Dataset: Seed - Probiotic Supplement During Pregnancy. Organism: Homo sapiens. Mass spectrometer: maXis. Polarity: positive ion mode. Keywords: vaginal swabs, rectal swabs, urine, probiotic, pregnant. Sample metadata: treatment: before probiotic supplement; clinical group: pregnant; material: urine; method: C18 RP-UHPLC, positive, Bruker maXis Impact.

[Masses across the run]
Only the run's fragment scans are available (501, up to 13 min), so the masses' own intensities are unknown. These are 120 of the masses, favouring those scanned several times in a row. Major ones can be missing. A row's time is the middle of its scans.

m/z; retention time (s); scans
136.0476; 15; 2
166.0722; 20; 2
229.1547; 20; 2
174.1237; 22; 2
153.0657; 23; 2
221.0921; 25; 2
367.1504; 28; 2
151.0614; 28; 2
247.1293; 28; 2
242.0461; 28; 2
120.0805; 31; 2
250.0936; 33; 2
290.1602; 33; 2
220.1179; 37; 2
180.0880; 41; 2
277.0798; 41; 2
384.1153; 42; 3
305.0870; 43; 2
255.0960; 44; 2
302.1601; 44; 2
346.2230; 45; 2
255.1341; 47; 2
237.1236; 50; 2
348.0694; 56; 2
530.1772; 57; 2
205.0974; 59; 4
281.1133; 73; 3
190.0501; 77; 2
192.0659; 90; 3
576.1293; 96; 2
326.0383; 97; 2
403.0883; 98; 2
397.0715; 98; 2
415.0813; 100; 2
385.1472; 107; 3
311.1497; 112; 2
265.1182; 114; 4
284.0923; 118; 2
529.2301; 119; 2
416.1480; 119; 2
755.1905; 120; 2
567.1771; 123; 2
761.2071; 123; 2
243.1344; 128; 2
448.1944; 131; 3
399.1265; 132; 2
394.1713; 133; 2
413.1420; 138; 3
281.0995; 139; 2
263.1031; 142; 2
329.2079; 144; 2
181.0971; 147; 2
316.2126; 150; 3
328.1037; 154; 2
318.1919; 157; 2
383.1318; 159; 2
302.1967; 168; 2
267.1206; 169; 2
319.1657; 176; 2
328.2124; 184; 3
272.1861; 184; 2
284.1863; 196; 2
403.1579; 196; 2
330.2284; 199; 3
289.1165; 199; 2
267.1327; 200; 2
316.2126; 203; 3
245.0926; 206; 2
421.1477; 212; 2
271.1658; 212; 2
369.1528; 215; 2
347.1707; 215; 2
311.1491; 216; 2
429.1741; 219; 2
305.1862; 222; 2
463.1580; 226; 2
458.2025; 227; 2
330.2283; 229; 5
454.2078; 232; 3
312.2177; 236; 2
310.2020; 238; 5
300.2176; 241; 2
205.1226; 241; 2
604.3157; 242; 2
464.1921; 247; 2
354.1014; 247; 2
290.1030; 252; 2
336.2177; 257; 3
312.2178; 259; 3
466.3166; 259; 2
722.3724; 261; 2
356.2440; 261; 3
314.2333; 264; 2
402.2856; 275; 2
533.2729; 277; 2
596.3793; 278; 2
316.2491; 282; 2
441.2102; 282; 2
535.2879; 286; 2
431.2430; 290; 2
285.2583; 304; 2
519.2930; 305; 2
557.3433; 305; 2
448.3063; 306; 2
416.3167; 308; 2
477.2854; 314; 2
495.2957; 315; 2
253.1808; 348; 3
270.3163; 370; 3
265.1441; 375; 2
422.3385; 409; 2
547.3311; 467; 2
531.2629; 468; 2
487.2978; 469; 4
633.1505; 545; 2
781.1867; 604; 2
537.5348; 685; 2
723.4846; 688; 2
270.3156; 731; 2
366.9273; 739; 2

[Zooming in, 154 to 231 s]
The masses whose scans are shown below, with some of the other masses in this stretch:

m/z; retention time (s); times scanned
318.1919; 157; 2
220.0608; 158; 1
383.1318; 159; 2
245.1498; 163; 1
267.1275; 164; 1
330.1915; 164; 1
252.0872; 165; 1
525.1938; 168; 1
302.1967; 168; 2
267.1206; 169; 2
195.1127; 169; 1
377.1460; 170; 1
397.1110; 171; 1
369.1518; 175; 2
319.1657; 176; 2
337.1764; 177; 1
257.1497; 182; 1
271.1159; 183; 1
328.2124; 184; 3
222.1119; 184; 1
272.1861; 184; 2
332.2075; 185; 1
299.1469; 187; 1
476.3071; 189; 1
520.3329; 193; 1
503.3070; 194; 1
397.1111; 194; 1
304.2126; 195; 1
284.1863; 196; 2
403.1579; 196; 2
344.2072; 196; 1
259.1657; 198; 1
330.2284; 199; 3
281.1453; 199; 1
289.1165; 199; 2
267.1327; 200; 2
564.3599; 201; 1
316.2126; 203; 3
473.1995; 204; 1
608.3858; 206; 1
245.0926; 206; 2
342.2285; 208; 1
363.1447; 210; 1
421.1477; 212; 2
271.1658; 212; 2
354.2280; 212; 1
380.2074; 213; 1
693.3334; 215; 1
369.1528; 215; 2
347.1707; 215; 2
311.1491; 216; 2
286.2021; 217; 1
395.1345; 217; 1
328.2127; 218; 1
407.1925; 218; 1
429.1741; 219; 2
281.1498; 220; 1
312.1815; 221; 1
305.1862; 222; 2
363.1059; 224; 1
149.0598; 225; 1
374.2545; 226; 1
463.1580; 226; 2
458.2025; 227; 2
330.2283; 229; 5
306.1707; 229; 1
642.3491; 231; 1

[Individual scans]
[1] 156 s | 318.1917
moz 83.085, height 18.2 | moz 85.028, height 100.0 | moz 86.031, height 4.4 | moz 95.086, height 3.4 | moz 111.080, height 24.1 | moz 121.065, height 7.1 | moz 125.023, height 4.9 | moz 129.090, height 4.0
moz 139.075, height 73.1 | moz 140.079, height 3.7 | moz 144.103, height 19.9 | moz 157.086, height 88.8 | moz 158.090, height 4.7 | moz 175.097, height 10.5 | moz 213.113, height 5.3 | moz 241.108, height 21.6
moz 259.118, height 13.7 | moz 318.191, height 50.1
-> Fragments are those of a acylcarnitine. Mass fits CAR 8:1;O2, C15H27NO6, as [M+H]+.
Peak assignments:
  m/z 318.191 C15H28NO6+ (precursor)
  m/z 259.118 C12H19O6+ loss of C3H9N
  m/z 241.108 C12H17O5+
  m/z 175.097 C8H15O4+ loss of C7H13NO2
  m/z 157.086 C8H13O3+ loss of C7H15NO3
  m/z 139.075 C8H11O2+ loss of C7H17NO4
  m/z 125.023 C6H5O3+
  m/z 121.065 C8H9O+
  m/z 111.080 C7H11O+
  m/z 85.028 C4H5O2+
  m/z 83.085 C6H11+

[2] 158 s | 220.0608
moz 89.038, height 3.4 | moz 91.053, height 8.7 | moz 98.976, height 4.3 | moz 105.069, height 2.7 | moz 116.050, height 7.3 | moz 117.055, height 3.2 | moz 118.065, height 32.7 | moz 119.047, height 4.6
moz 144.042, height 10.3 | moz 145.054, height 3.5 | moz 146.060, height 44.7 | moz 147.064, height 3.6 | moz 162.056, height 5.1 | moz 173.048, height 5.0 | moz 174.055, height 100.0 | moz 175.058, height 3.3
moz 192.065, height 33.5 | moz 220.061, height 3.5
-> Likely formula C11H9NO4 ([M+H]+, ion C11H10NO4+).
Peak assignments:
  m/z 220.061 C11H10NO4+ (precursor)
  m/z 192.065 C10H10NO3+ loss of CO
  m/z 174.055 C10H8NO2+ loss of CH2O2
  m/z 162.056 C9H8NO2+ loss of C2H2O2
  m/z 146.060 C9H8NO+ loss of C2H2O3
  m/z 118.065 C8H8N+ loss of C3H2O4
  m/z 116.050 C8H6N+ loss of C3H4O4
Chance of each structure for C11H9NO4 [M+H]+:
  4-hydroxy-8-methoxyquinoline-2-carboxylic acid, COc1cccc2c(O)cc(C(=O)O)nc12 0.40
  2-(8-hydroxy-4-oxo-1H-quinolin-2-yl)acetic acid, O=C(O)Cc1cc(=O)c2cccc(O)c2[nH]1 0.04
  something else 0.56

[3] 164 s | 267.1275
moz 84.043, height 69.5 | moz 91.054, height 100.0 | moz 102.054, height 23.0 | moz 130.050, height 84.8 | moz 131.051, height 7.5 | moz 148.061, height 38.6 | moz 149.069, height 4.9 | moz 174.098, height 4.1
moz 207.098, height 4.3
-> Low-mass fragments fit 102.054 C4H8NO2+.

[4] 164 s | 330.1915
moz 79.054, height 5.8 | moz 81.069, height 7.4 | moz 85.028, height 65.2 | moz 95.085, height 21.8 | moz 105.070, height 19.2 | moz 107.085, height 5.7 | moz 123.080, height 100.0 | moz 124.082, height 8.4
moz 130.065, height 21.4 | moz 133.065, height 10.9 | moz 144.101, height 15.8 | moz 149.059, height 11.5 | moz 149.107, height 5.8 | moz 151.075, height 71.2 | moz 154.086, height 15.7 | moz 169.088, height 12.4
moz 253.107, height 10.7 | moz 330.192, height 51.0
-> Lipid: CAR 9:2;O2 (C16H27NO6, [M+H]+).
Peak assignments:
  m/z 330.192 C16H28NO6+ (precursor)
  m/z 253.107 C13H17O5+
  m/z 169.088 C12H11N+•
  m/z 154.086 C8H12NO2+ loss of C8H16O4
  m/z 151.075 C9H11O2+ loss of C7H17NO4
  m/z 149.059 C9H9O2+
  m/z 144.101 C7H14NO2+ loss of C9H14O4
  m/z 133.065 C9H9O+
  m/z 130.065 C9H8N+
  m/z 123.080 C8H11O+
  m/z 107.085 C8H11+
  m/z 105.070 C8H9+
  m/z 95.085 C7H11+
  m/z 85.028 C4H5O2+
  m/z 79.054 C6H7+

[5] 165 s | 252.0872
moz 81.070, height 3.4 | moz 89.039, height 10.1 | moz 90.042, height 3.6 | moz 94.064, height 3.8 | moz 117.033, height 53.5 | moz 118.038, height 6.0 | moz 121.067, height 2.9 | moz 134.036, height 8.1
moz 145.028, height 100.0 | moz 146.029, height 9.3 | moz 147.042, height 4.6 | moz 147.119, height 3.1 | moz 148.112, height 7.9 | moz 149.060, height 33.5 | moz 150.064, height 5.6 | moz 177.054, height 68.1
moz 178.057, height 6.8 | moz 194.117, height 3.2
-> The ion is C12H14NO5+.
Peak assignments:
  m/z 177.054 C10H9O3+ loss of C2H5NO2
  m/z 149.060 C9H9O2+ loss of C3H5NO3
  m/z 145.028 C9H5O2+ loss of C3H9NO3
  m/z 117.033 C8H5O+ loss of C4H9NO4
  m/z 89.039 C7H5+ loss of C5H9NO5

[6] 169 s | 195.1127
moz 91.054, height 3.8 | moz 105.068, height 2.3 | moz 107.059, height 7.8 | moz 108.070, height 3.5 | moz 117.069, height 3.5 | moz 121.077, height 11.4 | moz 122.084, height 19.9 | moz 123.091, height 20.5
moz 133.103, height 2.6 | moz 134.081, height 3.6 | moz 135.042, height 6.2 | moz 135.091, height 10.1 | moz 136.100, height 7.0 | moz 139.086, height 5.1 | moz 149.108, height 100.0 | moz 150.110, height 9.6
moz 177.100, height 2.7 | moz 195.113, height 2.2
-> Likely formula C10H14N2O2 ([M+H]+, ion C10H15N2O2+). Class: Diazines.
Peak assignments:
  m/z 195.113 C10H15N2O2+ (precursor)
  m/z 149.108 C9H13N2+ loss of CH2O2
  m/z 139.086 C7H11N2O+ loss of C3H4O
  m/z 135.091 C8H11N2+ loss of C2H4O2
  m/z 123.091 C7H11N2+ loss of C3H4O2
  m/z 122.084 C7H10N2+•
Chance of each structure for C10H14N2O2 [M+H]+:
  4-(5,6-dimethylpyrazin-2-yl)butanoic acid, Cc1ncc(CCCC(=O)O)nc1C 0.10
  Cc1cnc(C)c(CCCC(=O)O)n1 (in silico) 0.07
  Cc1cnc(CCCC(=O)O)c(C)n1 (in silico) 0.04
  something else 0.79

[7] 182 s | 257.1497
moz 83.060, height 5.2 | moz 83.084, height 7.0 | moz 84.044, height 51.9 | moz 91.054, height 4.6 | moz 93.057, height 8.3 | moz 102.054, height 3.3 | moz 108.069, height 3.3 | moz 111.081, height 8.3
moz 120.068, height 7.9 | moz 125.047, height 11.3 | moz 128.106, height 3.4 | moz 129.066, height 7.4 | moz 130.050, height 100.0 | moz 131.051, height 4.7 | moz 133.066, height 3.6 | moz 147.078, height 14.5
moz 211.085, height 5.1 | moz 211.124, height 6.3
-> Likely formula C12H20N2O4 ([M+H]+, ion C12H21N2O4+). Class: Carboxylic acids and derivatives.
Peak assignments:
  m/z 130.050 C5H8NO3+ loss of C7H13NO
  m/z 129.066 C5H9N2O2+ loss of C7H12O2
  m/z 125.047 C6H7NO2+•
  m/z 111.081 C7H11O+ loss of C5H10N2O3
  m/z 91.054 C7H7+ loss of C5H14N2O4
  m/z 84.044 C4H6NO+ loss of C8H15NO3
  m/z 83.060 C4H7N2+ loss of C8H14O4
Chance of each structure for C12H20N2O4 [M+H]+:
  N(2)-[(2E)-3-methylhex-2-enoyl]-glutamine, CCCC(C)=CC(=O)NC(CCC(N)=O)C(=O)O 0.15
  5-amino-2-(hept-2-enoylamino)-5-oxopentanoic acid, CCCCC=CC(=O)NC(CCC(N)=O)C(=O)O (in silico) 0.14
  something else 0.71

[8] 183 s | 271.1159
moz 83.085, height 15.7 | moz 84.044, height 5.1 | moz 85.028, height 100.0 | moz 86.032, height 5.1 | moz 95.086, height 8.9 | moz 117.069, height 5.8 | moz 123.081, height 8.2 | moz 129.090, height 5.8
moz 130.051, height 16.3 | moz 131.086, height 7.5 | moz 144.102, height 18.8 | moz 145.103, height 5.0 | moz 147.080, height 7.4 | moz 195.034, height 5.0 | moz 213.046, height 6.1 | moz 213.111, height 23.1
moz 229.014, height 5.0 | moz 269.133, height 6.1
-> Best ion formula, uncertain: C11H20NaO6+. This spectrum alone may not be enough to confirm it.
Peak assignments:
  m/z 213.111 C11H17O4+
  m/z 147.080 C10H11O+
  m/z 131.086 C10H11+
  m/z 123.081 C8H11O+
  m/z 117.069 C9H9+
  m/z 95.086 C7H11+ loss of C4H9NaO6
  m/z 85.028 C4H5O2+ loss of C7H15NaO4
  m/z 83.085 C6H11+ loss of C5H9NaO6

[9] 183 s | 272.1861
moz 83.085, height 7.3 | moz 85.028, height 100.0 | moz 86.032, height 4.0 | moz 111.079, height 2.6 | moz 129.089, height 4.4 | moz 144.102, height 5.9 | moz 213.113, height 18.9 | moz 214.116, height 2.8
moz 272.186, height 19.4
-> CAR 7:1, C14H25NO4, [M+H]+; acylcarnitine by its class-specific fragments.
Peak assignments:
  m/z 272.186 C14H26NO4+ (precursor)
  m/z 213.113 C11H17O4+ loss of C3H9N
  m/z 144.102 C7H14NO2+ loss of C7H12O2
  m/z 85.028 C4H5O2+ loss of C10H21NO2
  m/z 83.085 C6H11+ loss of C8H15NO4

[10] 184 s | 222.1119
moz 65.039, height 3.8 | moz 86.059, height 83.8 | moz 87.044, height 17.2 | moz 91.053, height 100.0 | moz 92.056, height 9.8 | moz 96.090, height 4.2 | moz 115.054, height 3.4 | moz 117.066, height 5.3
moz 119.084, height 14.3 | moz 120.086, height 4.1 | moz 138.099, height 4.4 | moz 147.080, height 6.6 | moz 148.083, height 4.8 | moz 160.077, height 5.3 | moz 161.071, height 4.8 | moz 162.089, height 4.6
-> Low-mass fragments fit 87.044 C4H7O2+, 86.059 C4H8NO+.

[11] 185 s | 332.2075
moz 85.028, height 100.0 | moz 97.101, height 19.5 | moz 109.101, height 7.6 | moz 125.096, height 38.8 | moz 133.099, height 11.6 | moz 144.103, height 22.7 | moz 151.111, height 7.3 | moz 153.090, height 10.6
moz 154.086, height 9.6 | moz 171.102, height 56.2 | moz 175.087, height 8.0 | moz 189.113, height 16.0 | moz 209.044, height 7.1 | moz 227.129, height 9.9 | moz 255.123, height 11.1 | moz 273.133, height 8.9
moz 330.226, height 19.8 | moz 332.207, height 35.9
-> acylcarnitine; CAR 9:1;O2; C16H29NO6; [M+H]+. Only the carbons, unsaturation and extra oxygens of the chain are known.
Peak assignments:
  m/z 332.207 C16H30NO6+ (precursor)
  m/z 273.133 C13H21O6+ loss of C3H9N
  m/z 255.123 C13H19O5+
  m/z 189.113 C9H17O4+ loss of C7H13NO2
  m/z 171.102 C9H15O3+ loss of C7H15NO3
  m/z 154.086 C8H12NO2+ loss of C8H18O4
  m/z 153.090 C9H13O2+ loss of C7H17NO4
  m/z 151.111 C10H15O+ loss of C6H15NO5
  m/z 144.103 C7H14NO2+ loss of C9H16O4
  m/z 125.096 C8H13O+
  m/z 109.101 C8H13+
  m/z 97.101 C7H13+
  m/z 85.028 C4H5O2+

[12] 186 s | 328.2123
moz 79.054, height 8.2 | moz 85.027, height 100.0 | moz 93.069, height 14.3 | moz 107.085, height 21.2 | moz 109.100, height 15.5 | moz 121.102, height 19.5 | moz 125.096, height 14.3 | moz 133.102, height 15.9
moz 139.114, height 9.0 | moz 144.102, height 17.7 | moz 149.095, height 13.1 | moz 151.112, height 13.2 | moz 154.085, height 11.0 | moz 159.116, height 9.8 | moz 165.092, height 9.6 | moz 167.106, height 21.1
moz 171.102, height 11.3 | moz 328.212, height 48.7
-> Fragments are those of a acylcarnitine. Mass fits CAR 10:2;O, C17H29NO5, as [M+H]+.
Peak assignments:
  m/z 328.212 C17H30NO5+ (precursor)
  m/z 171.102 C9H15O3+ loss of C8H15NO2
  m/z 167.106 C10H15O2+ loss of C7H15NO3
  m/z 159.116 C12H15+
  m/z 154.085 C8H12NO2+ loss of C9H18O3
  m/z 151.112 C10H15O+ loss of C7H15NO4
  m/z 149.095 C10H13O+ loss of C7H17NO4
  m/z 144.102 C7H14NO2+ loss of C10H16O3
  m/z 133.102 C10H13+ loss of C7H17NO5
  m/z 125.096 C8H13O+
  m/z 121.102 C9H13+
  m/z 107.085 C8H11+
  m/z 93.069 C7H9+
  m/z 85.027 C4H5O2+
  m/z 79.054 C6H7+

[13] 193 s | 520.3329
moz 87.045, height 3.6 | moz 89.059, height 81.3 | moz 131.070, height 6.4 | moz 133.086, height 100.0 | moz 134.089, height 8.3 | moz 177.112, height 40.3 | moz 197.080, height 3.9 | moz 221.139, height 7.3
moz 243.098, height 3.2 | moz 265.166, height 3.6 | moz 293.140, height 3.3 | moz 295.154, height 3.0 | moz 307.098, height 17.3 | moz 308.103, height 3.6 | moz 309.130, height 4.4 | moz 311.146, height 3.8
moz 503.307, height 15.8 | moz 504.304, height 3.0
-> C22H46O12, seen as [M+NH4]+; assigned to undecaethylene glycol, OCCOCCOCCOCCOCCOCCOCCOCCOCCOCCOCCO.
Peak assignments:
  m/z 503.307 C22H47O12+ loss of NH3
  m/z 221.139 C10H21O5+ (*CCOCCOCCOCCOCCO)
  m/z 177.112 C8H17O4+ (*CCOCCOCCOCCO)
  m/z 133.086 C6H13O3+ (*CCOCCOCCO)
  m/z 131.070 C6H11O3+
  m/z 89.059 C4H9O2+ (*CCOCCO)
Chance of each structure for C22H46O12 [M+NH4]+:
  undecaethylene glycol, OCCOCCOCCOCCOCCOCCOCCOCCOCCOCCOCCO 0.93
  something else 0.07

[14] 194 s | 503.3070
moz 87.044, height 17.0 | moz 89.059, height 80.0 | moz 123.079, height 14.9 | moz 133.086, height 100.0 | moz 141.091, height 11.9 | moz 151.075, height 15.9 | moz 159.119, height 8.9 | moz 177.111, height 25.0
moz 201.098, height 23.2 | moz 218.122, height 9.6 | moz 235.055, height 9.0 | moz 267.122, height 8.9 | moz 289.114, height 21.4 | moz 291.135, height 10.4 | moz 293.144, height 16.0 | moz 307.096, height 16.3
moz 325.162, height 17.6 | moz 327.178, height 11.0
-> Elutes with scan 13, and the two masses fit one molecule, C22H46O12, as [M+NH4]+ there and [M+H]+ here. [M+H]+ of C22H46O12, probably undecaethylene glycol, OCCOCCOCCOCCOCCOCCOCCOCCOCCOCCOCCO. Class: Organooxygen compounds.
Peak assignments:
  m/z 267.122 C14H19O5+
  m/z 177.111 C8H17O4+ (*CCOCCOCCOCCO)
  m/z 151.075 C9H11O2+
  m/z 141.091 C8H13O2+
  m/z 133.086 C6H13O3+ (*CCOCCOCCO)
  m/z 89.059 C4H9O2+ (*CCOCCO)
  m/z 87.044 C4H7O2+
Chance of each structure for C22H46O12 [M+H]+:
  undecaethylene glycol, OCCOCCOCCOCCOCCOCCOCCOCCOCCOCCOCCO 0.85
  something else 0.15

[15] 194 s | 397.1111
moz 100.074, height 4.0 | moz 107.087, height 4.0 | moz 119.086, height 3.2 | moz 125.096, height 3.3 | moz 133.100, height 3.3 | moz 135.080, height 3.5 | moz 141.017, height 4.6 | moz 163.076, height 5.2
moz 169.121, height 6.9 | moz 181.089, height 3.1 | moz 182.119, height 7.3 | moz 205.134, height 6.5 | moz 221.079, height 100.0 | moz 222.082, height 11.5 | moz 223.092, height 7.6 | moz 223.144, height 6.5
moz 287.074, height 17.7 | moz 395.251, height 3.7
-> The ion is C16H22NaO10+.
Peak assignments:
  m/z 287.074 C10H16NaO8+ loss of C6H6O2
  m/z 221.079 C10H14NaO4+ loss of C6H8O6
  m/z 169.121 C10H17O2+
  m/z 163.076 C10H11O2+
  m/z 141.017 C6H5O4+

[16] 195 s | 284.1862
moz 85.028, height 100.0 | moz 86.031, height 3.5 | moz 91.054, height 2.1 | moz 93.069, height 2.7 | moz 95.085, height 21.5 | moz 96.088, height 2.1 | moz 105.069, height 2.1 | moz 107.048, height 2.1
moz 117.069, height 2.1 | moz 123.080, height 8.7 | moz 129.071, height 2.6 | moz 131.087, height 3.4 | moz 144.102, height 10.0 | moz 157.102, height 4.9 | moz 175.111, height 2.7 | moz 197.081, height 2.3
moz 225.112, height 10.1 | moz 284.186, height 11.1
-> Fragments are those of a acylcarnitine. Mass fits CAR 8:2, C15H25NO4, as [M+H]+.
Peak assignments:
  m/z 284.186 C15H26NO4+ (precursor)
  m/z 225.112 C12H17O4+ loss of C3H9N
  m/z 157.102 C12H13+
  m/z 144.102 C7H14NO2+ loss of C8H12O2
  m/z 123.080 C8H11O+ loss of C7H15NO3
  m/z 95.085 C7H11+ loss of C8H15NO4
  m/z 85.028 C4H5O2+ loss of C11H21NO2

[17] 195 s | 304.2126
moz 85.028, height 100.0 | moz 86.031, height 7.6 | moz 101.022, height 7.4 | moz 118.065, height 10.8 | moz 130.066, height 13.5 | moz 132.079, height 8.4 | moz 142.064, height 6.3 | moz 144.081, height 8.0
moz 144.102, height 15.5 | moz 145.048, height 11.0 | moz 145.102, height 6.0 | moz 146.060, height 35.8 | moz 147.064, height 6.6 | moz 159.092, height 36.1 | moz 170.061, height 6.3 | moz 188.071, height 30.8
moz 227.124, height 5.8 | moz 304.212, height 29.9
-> [M+H]+ of CAR 8:0;O, C15H29NO5 (rule-based lipid annotation).
Peak assignments:
  m/z 304.212 C15H30NO5+ (precursor)
  m/z 146.060 C9H8NO+
  m/z 145.102 C11H13+
  m/z 145.048 C6H9O4+ loss of C9H21NO
  m/z 144.102 C7H14NO2+ loss of C8H16O3
  m/z 144.081 C10H10N+
  m/z 142.064 C10H8N+
  m/z 130.066 C9H8N+
  m/z 118.065 C8H8N+
  m/z 85.028 C4H5O2+

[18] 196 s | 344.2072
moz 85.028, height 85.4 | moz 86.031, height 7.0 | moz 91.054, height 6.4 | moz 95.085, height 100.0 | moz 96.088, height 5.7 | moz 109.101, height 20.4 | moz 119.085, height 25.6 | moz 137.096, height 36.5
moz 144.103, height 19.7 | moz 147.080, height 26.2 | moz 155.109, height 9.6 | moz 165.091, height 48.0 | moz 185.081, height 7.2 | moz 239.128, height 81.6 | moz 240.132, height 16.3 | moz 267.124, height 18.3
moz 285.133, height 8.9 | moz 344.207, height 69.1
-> CAR 10:2;O2, C17H29NO6, [M+H]+; acylcarnitine by its class-specific fragments. Only the carbons, unsaturation and extra oxygens of the chain are known.
Peak assignments:
  m/z 344.207 C17H30NO6+ (precursor)
  m/z 285.133 C14H21O6+ loss of C3H9N
  m/z 239.128 C13H19O4+ loss of C4H11NO2
  m/z 185.081 C9H13O4+ loss of C8H17NO2
  m/z 165.091 C10H13O2+ loss of C7H17NO4
  m/z 147.080 C10H11O+
  m/z 137.096 C9H13O+
  m/z 119.085 C9H11+
  m/z 109.101 C8H13+
  m/z 95.085 C7H11+
  m/z 91.054 C7H7+
  m/z 85.028 C4H5O2+

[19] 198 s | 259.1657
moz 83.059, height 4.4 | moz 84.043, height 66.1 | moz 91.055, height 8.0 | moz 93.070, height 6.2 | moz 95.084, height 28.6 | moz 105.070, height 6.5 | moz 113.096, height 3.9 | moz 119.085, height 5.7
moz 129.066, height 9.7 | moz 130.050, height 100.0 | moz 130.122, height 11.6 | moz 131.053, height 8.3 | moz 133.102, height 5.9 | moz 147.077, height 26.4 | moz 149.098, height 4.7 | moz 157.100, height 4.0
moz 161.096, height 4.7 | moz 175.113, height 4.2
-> Likely formula C12H22N2O4 ([M+H]+, ion C12H23N2O4+). Class: Carboxylic acids and derivatives.
Peak assignments:
  m/z 161.096 C11H13O+
  m/z 147.077 C5H11N2O3+ loss of C7H12O
  m/z 133.102 C10H13+
  m/z 130.122 C7H16NO+ loss of C5H7NO3
  m/z 130.050 C5H8NO3+ loss of C7H15NO
  m/z 129.066 C5H9N2O2+ loss of C7H14O2
  m/z 119.085 C9H11+
  m/z 105.070 C8H9+
  m/z 95.084 C7H11+ loss of C5H12N2O4
  m/z 93.070 C7H9+ loss of C5H14N2O4
  m/z 91.055 C7H7+
  m/z 84.043 C4H6NO+ loss of C8H17NO3
Chance of each structure for C12H22N2O4 [M+H]+:
  Gln-C7:0, CCCCCCC(=O)NC(CCC(N)=O)C(=O)O 0.19
  4-methylhexanoylglutamine, CCC(C)CCC(=O)NC(CCC(N)=O)C(=O)O 0.10
  CC(C)CCCC(=O)NC(CCC(N)=O)C(=O)O (in silico) 0.06
  something else 0.65

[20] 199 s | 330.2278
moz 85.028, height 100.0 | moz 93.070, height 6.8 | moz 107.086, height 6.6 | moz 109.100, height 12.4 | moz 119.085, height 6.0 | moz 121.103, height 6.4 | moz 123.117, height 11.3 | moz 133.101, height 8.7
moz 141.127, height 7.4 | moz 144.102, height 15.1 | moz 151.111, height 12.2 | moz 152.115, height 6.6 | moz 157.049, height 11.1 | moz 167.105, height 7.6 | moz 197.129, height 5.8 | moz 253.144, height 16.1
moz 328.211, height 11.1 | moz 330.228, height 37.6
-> acylcarnitine; CAR 10:1;O; C17H31NO5; [M+H]+.
Peak assignments:
  m/z 330.228 C17H32NO5+ (precursor)
  m/z 157.049 C7H9O4+ loss of C10H23NO
  m/z 151.111 C10H15O+ loss of C7H17NO4
  m/z 144.102 C7H14NO2+ loss of C10H18O3
  m/z 141.127 C9H17O+ loss of C8H15NO4
  m/z 133.101 C10H13+
  m/z 123.117 C9H15+
  m/z 119.085 C9H11+
  m/z 107.086 C8H11+
  m/z 93.070 C7H9+
  m/z 85.028 C4H5O2+

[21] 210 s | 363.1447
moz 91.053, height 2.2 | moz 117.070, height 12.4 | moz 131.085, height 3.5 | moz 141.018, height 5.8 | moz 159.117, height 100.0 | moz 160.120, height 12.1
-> The ion is C19H23O7+.
Peak assignments:
  m/z 159.117 C12H15+
  m/z 141.018 C6H5O4+
  m/z 117.070 C9H9+

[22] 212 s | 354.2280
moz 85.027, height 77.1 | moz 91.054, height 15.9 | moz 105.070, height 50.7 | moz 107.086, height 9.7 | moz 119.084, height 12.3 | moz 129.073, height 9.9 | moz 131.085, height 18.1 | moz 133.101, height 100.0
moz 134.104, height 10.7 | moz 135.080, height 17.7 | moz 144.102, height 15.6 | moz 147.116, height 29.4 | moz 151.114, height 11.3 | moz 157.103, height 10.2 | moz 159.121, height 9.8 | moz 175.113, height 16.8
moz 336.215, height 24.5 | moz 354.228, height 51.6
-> Fragments are those of a acylcarnitine. Mass fits CAR 12:3;O, C19H31NO5, as [M+H]+.
Peak assignments:
  m/z 354.228 C19H32NO5+ (precursor)
  m/z 336.215 C19H30NO4+ loss of H2O
  m/z 147.116 C11H15+
  m/z 144.102 C7H14NO2+
  m/z 135.080 C9H11O+
  m/z 133.101 C10H13+
  m/z 131.085 C10H11+
  m/z 107.086 C8H11+
  m/z 105.070 C8H9+
  m/z 91.054 C7H7+
  m/z 85.027 C4H5O2+

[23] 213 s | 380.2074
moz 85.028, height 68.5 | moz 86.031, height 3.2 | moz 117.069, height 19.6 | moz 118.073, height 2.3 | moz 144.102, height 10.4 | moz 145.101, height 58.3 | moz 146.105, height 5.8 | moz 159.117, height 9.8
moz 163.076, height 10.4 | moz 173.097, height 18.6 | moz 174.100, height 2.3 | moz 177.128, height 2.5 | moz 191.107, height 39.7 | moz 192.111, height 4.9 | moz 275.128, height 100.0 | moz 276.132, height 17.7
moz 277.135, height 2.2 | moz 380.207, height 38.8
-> Likely formula C20H29NO6 ([M+H]+, ion C20H30NO6+). Class: Fatty Acyls.
Peak assignments:
  m/z 380.207 C20H30NO6+ (precursor)
  m/z 275.128 C16H19O4+ loss of C4H11NO2
  m/z 191.107 C12H15O2+ loss of C8H15NO4
  m/z 173.097 C12H13O+
  m/z 163.076 C10H11O2+
  m/z 159.117 C12H15+
  m/z 145.101 C11H13+
  m/z 144.102 C7H14NO2+
  m/z 117.069 C9H9+
  m/z 85.028 C4H5O2+
Chance of each structure for C20H29NO6 [M+H]+:
  CC(Cc1ccc(C(C)C(=O)O)cc1)C(=O)OC(CC(=O)[O-])C[N+](C)(C)C (in silico) 0.12
  CC(Cc1ccc(C(C)C(=O)OC(CC(=O)[O-])C[N+](C)(C)C)cc1)C(=O)O (in silico) 0.06
  something else 0.82

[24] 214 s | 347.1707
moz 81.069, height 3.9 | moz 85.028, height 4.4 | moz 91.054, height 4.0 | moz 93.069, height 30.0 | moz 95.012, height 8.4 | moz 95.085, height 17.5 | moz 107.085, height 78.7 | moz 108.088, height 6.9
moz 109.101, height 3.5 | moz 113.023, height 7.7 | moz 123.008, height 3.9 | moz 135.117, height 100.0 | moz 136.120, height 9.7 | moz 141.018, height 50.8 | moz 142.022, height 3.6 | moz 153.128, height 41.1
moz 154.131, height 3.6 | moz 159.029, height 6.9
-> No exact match. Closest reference: 2-(hydroxymethyl)-6-[4-(hydroxymethyl)-1-propan-2-ylcyclohex-3-en-1-yl]oxyoxane-3,4,5-triol, CC(C)C1(OC2OC(CO)C(O)C(O)C2O)CC=C(CO)CC1 ([M+H]+ 333.1908), shifted by +13.9793 (+O -H2). (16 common, 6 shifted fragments) So [M+H]+ of C16H26O8. Treat the relationship as a lead only.
Peak assignments:
  m/z 159.029 C6H7O5+ loss of C10H20O3
  m/z 153.128 C10H17O+ loss of C6H10O7
  m/z 141.018 C6H5O4+
  m/z 135.117 C10H15+
  m/z 113.023 C5H5O3+
  m/z 109.101 C8H13+
  m/z 107.085 C8H11+
  m/z 95.085 C7H11+
  m/z 95.012 C5H3O2+
  m/z 93.069 C7H9+
  m/z 91.054 C7H7+
  m/z 85.028 C4H5O2+
  m/z 81.069 C6H9+

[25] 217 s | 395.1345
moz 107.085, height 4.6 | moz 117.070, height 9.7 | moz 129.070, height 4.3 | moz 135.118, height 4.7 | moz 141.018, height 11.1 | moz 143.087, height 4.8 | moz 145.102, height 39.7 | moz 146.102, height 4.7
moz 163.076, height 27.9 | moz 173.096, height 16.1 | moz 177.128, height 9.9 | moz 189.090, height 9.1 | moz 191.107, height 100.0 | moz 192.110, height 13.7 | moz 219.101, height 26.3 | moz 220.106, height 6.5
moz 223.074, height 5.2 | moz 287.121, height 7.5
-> Best ion formula, uncertain: C19H23O9+. This scan alone may not settle the call.
Peak assignments:
  m/z 219.101 C13H15O3+ loss of C6H8O6
  m/z 191.107 C12H15O2+
  m/z 189.090 C12H13O2+
  m/z 177.128 C12H17O+
  m/z 173.096 C12H13O+
  m/z 163.076 C10H11O2+
  m/z 141.018 C6H5O4+
  m/z 129.070 C10H9+
  m/z 117.070 C9H9+
  m/z 107.085 C8H11+
Chance of each structure for C19H24O10 [M+H-H2O]+:
  CC(Cc1ccc(C(C)C(=O)OC2OC(C(=O)O)C(O)C(O)C2O)cc1)C(=O)O 0.25
  something else 0.75

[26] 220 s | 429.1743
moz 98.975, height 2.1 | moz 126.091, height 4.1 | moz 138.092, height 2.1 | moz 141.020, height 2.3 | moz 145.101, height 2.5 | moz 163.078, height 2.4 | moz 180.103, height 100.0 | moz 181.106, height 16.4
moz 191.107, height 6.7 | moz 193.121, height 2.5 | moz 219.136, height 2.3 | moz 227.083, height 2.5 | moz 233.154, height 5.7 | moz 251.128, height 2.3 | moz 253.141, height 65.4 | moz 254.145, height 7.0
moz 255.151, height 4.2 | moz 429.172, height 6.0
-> The ion is C18H30NaO10+. This scan alone may not settle the call. Some main peaks are unassigned, so the spectrum may be mixed.

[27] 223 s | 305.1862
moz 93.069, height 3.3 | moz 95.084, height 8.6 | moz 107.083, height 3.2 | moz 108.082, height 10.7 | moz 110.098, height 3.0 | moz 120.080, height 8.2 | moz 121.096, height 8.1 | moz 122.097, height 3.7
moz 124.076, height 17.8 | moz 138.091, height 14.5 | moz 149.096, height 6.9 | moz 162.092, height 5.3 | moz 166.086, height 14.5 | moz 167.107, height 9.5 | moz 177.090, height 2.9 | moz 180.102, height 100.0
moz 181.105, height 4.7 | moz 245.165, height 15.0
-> The ion is C17H25N2O3+.
Peak assignments:
  m/z 245.165 C15H21N2O+ loss of C2H4O2
  m/z 180.102 C10H14NO2+ loss of C7H11NO
  m/z 167.107 C10H15O2+ loss of C7H10N2O
  m/z 166.086 C9H12NO2+ loss of C8H13NO
  m/z 149.096 C10H13O+ loss of C7H12N2O2
  m/z 138.091 C8H12NO+ loss of C9H13NO2
  m/z 124.076 C7H10NO+ loss of C10H15NO2
  m/z 121.096 C4H13N2O2+ loss of C13H12O
  m/z 120.080 C8H10N+ loss of C9H15NO3
  m/z 95.084 C7H11+

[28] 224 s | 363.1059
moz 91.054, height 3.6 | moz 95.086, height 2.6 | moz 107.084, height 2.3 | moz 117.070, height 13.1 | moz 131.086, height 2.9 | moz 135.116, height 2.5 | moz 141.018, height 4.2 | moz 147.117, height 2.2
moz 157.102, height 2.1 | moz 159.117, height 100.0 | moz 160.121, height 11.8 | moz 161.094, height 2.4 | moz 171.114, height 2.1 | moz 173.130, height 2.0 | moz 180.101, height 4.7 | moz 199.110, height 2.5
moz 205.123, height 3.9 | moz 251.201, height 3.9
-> Best ion formula, uncertain: C16H20NaO8+.
Peak assignments:
  m/z 159.117 C12H15+
  m/z 141.018 C6H5O4+
  m/z 117.070 C9H9+

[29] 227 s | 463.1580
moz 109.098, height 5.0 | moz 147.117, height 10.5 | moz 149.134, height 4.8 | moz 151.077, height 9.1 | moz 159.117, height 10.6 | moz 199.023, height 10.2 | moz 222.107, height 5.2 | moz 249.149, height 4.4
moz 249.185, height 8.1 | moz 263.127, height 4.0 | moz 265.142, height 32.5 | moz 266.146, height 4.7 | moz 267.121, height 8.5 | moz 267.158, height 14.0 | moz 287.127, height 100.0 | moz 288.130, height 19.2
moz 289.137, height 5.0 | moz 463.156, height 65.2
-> Likely formula C21H28O10 ([M+Na]+, ion C21H28NaO10+).
Peak assignments:
  m/z 463.156 C21H28NaO10+ (precursor)
  m/z 287.127 C17H19O4+ loss of C4H9NaO6
  m/z 267.158 C15H23O4+ loss of C6H5NaO6
  m/z 267.121 C12H20NaO5+ loss of C9H8O5
  m/z 265.142 C15H21O4+ loss of C6H7NaO6
  m/z 263.127 C15H19O4+
  m/z 249.185 C16H25O2+
  m/z 249.149 C15H21O3+
  m/z 199.023 C8H7O6+
  m/z 159.117 C12H15+
  m/z 147.117 C11H15+
Chance of each structure for C21H28O10 [M+Na]+:
  gamma-CEHC glucuronide, Cc1c(OC2OC(C(=O)O)C(O)C(O)C2O)cc2c(c1C)OC(C)(CCC(=O)O)CC2 0.30
  something else 0.70

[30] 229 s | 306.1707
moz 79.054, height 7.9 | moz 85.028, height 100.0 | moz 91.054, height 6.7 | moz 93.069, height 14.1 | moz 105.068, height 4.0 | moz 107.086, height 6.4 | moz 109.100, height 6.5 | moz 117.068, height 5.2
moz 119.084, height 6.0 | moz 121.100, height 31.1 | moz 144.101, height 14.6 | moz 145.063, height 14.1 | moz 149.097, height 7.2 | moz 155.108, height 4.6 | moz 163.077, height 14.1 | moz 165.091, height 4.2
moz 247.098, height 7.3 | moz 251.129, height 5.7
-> The ion is C17H24NO4+.
Peak assignments:
  m/z 165.091 C10H13O2+ loss of C7H11NO2
  m/z 144.101 C7H14NO2+ loss of C10H10O2
  m/z 121.100 C9H13+ loss of C8H11NO4
  m/z 109.100 C8H13+ loss of C9H11NO4
  m/z 107.086 C8H11+ loss of C9H13NO4
  m/z 93.069 C7H9+
  m/z 91.054 C7H7+
  m/z 85.028 C4H5O2+
  m/z 79.054 C6H7+

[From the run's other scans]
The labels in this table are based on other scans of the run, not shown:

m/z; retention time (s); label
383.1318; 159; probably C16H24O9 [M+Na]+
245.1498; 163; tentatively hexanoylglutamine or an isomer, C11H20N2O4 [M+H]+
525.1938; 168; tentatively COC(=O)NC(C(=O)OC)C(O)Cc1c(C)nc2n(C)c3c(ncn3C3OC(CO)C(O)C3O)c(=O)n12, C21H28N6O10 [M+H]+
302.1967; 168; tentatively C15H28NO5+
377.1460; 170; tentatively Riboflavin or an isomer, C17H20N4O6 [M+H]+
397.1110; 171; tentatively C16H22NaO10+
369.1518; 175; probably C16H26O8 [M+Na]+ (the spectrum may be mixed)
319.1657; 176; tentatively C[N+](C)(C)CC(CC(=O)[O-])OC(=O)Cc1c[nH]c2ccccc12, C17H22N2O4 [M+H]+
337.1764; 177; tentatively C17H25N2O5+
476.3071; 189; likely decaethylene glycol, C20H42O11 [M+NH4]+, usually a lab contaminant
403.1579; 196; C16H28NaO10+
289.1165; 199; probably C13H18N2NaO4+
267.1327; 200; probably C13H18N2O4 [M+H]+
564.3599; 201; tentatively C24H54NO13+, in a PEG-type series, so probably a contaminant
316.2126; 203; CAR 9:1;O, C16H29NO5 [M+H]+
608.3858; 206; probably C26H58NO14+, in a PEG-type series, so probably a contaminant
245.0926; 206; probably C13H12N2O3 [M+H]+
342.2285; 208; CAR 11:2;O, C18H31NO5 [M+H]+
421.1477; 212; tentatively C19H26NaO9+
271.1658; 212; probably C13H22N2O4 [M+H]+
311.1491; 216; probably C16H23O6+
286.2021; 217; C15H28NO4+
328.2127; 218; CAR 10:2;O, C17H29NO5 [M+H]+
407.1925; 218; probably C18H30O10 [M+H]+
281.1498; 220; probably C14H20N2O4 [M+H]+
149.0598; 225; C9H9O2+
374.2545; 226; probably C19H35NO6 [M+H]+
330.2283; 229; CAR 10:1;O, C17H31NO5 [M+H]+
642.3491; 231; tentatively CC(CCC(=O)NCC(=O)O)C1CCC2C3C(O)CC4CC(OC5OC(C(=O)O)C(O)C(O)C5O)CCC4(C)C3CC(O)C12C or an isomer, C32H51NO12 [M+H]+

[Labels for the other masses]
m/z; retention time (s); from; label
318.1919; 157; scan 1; CAR 8:1;O2, C15H27NO6 [M+H]+
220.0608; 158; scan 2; probably C11H9NO4 [M+H]+
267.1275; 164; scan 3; unknown
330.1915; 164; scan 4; CAR 9:2;O2, C16H27NO6 [M+H]+
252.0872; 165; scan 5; C12H14NO5+
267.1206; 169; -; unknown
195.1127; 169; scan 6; probably C10H14N2O2 [M+H]+
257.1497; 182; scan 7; probably C12H20N2O4 [M+H]+
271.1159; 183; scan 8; tentatively C11H20NaO6+
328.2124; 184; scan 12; CAR 10:2;O, C17H29NO5 [M+H]+
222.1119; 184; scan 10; unknown
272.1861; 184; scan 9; CAR 7:1, C14H25NO4 [M+H]+
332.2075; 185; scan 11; CAR 9:1;O2, C16H29NO6 [M+H]+
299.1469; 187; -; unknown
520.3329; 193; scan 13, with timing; probably [M+NH4]+ of the molecule that gives 503.3070 (likely undecaethylene glycol), usually a lab contaminant
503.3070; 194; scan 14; likely undecaethylene glycol, C22H46O12 [M+H]+, usually a lab contaminant
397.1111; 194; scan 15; C16H22NaO10+
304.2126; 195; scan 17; CAR 8:0;O, C15H29NO5 [M+H]+
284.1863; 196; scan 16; CAR 8:2, C15H25NO4 [M+H]+
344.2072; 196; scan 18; CAR 10:2;O2, C17H29NO6 [M+H]+
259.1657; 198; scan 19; probably C12H22N2O4 [M+H]+
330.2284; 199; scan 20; CAR 10:1;O, C17H31NO5 [M+H]+
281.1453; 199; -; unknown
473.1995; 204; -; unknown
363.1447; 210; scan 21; C19H23O7+
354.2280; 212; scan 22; CAR 12:3;O, C19H31NO5 [M+H]+
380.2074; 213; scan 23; probably C20H29NO6 [M+H]+
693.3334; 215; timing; probably [2M+H]+ of the molecule that gives 347.1707 (C16H26O8)
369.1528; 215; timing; probably [M+Na]+ of the molecule that gives 347.1707 (C16H26O8)
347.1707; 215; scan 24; probably C16H26O8 [M+H]+
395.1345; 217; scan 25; tentatively C19H23O9+
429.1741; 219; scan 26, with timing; probably [M+Na]+ of the molecule that gives 407.1925 (C18H30O10)
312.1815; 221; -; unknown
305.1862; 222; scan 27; C17H25N2O3+
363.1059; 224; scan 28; tentatively C16H20NaO8+
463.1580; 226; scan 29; probably C21H28O10 [M+Na]+
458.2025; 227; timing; probably [M+NH4]+ of the molecule that gives 463.1580 (C21H28O10)
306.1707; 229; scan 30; C17H24NO4+

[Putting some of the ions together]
- At 194 s, 2 masses probably come from one molecule, likely undecaethylene glycol (C22H46O12), usually a lab contaminant: 503.3070 [M+H]+ and 520.3329 [M+NH4]+.
- At 215 s, 3 masses probably come from one molecule, C16H26O8: 347.1707 [M+H]+, 369.1528 [M+Na]+ and 693.3334 [2M+H]+.
- At 218 s, 2 masses probably come from one molecule, C18H30O10: 407.1925 [M+H]+ and 429.1741 [M+Na]+.
- At 226 s, 2 masses probably come from one molecule, C21H28O10: 463.1580 [M+Na]+ and 458.2025 [M+NH4]+.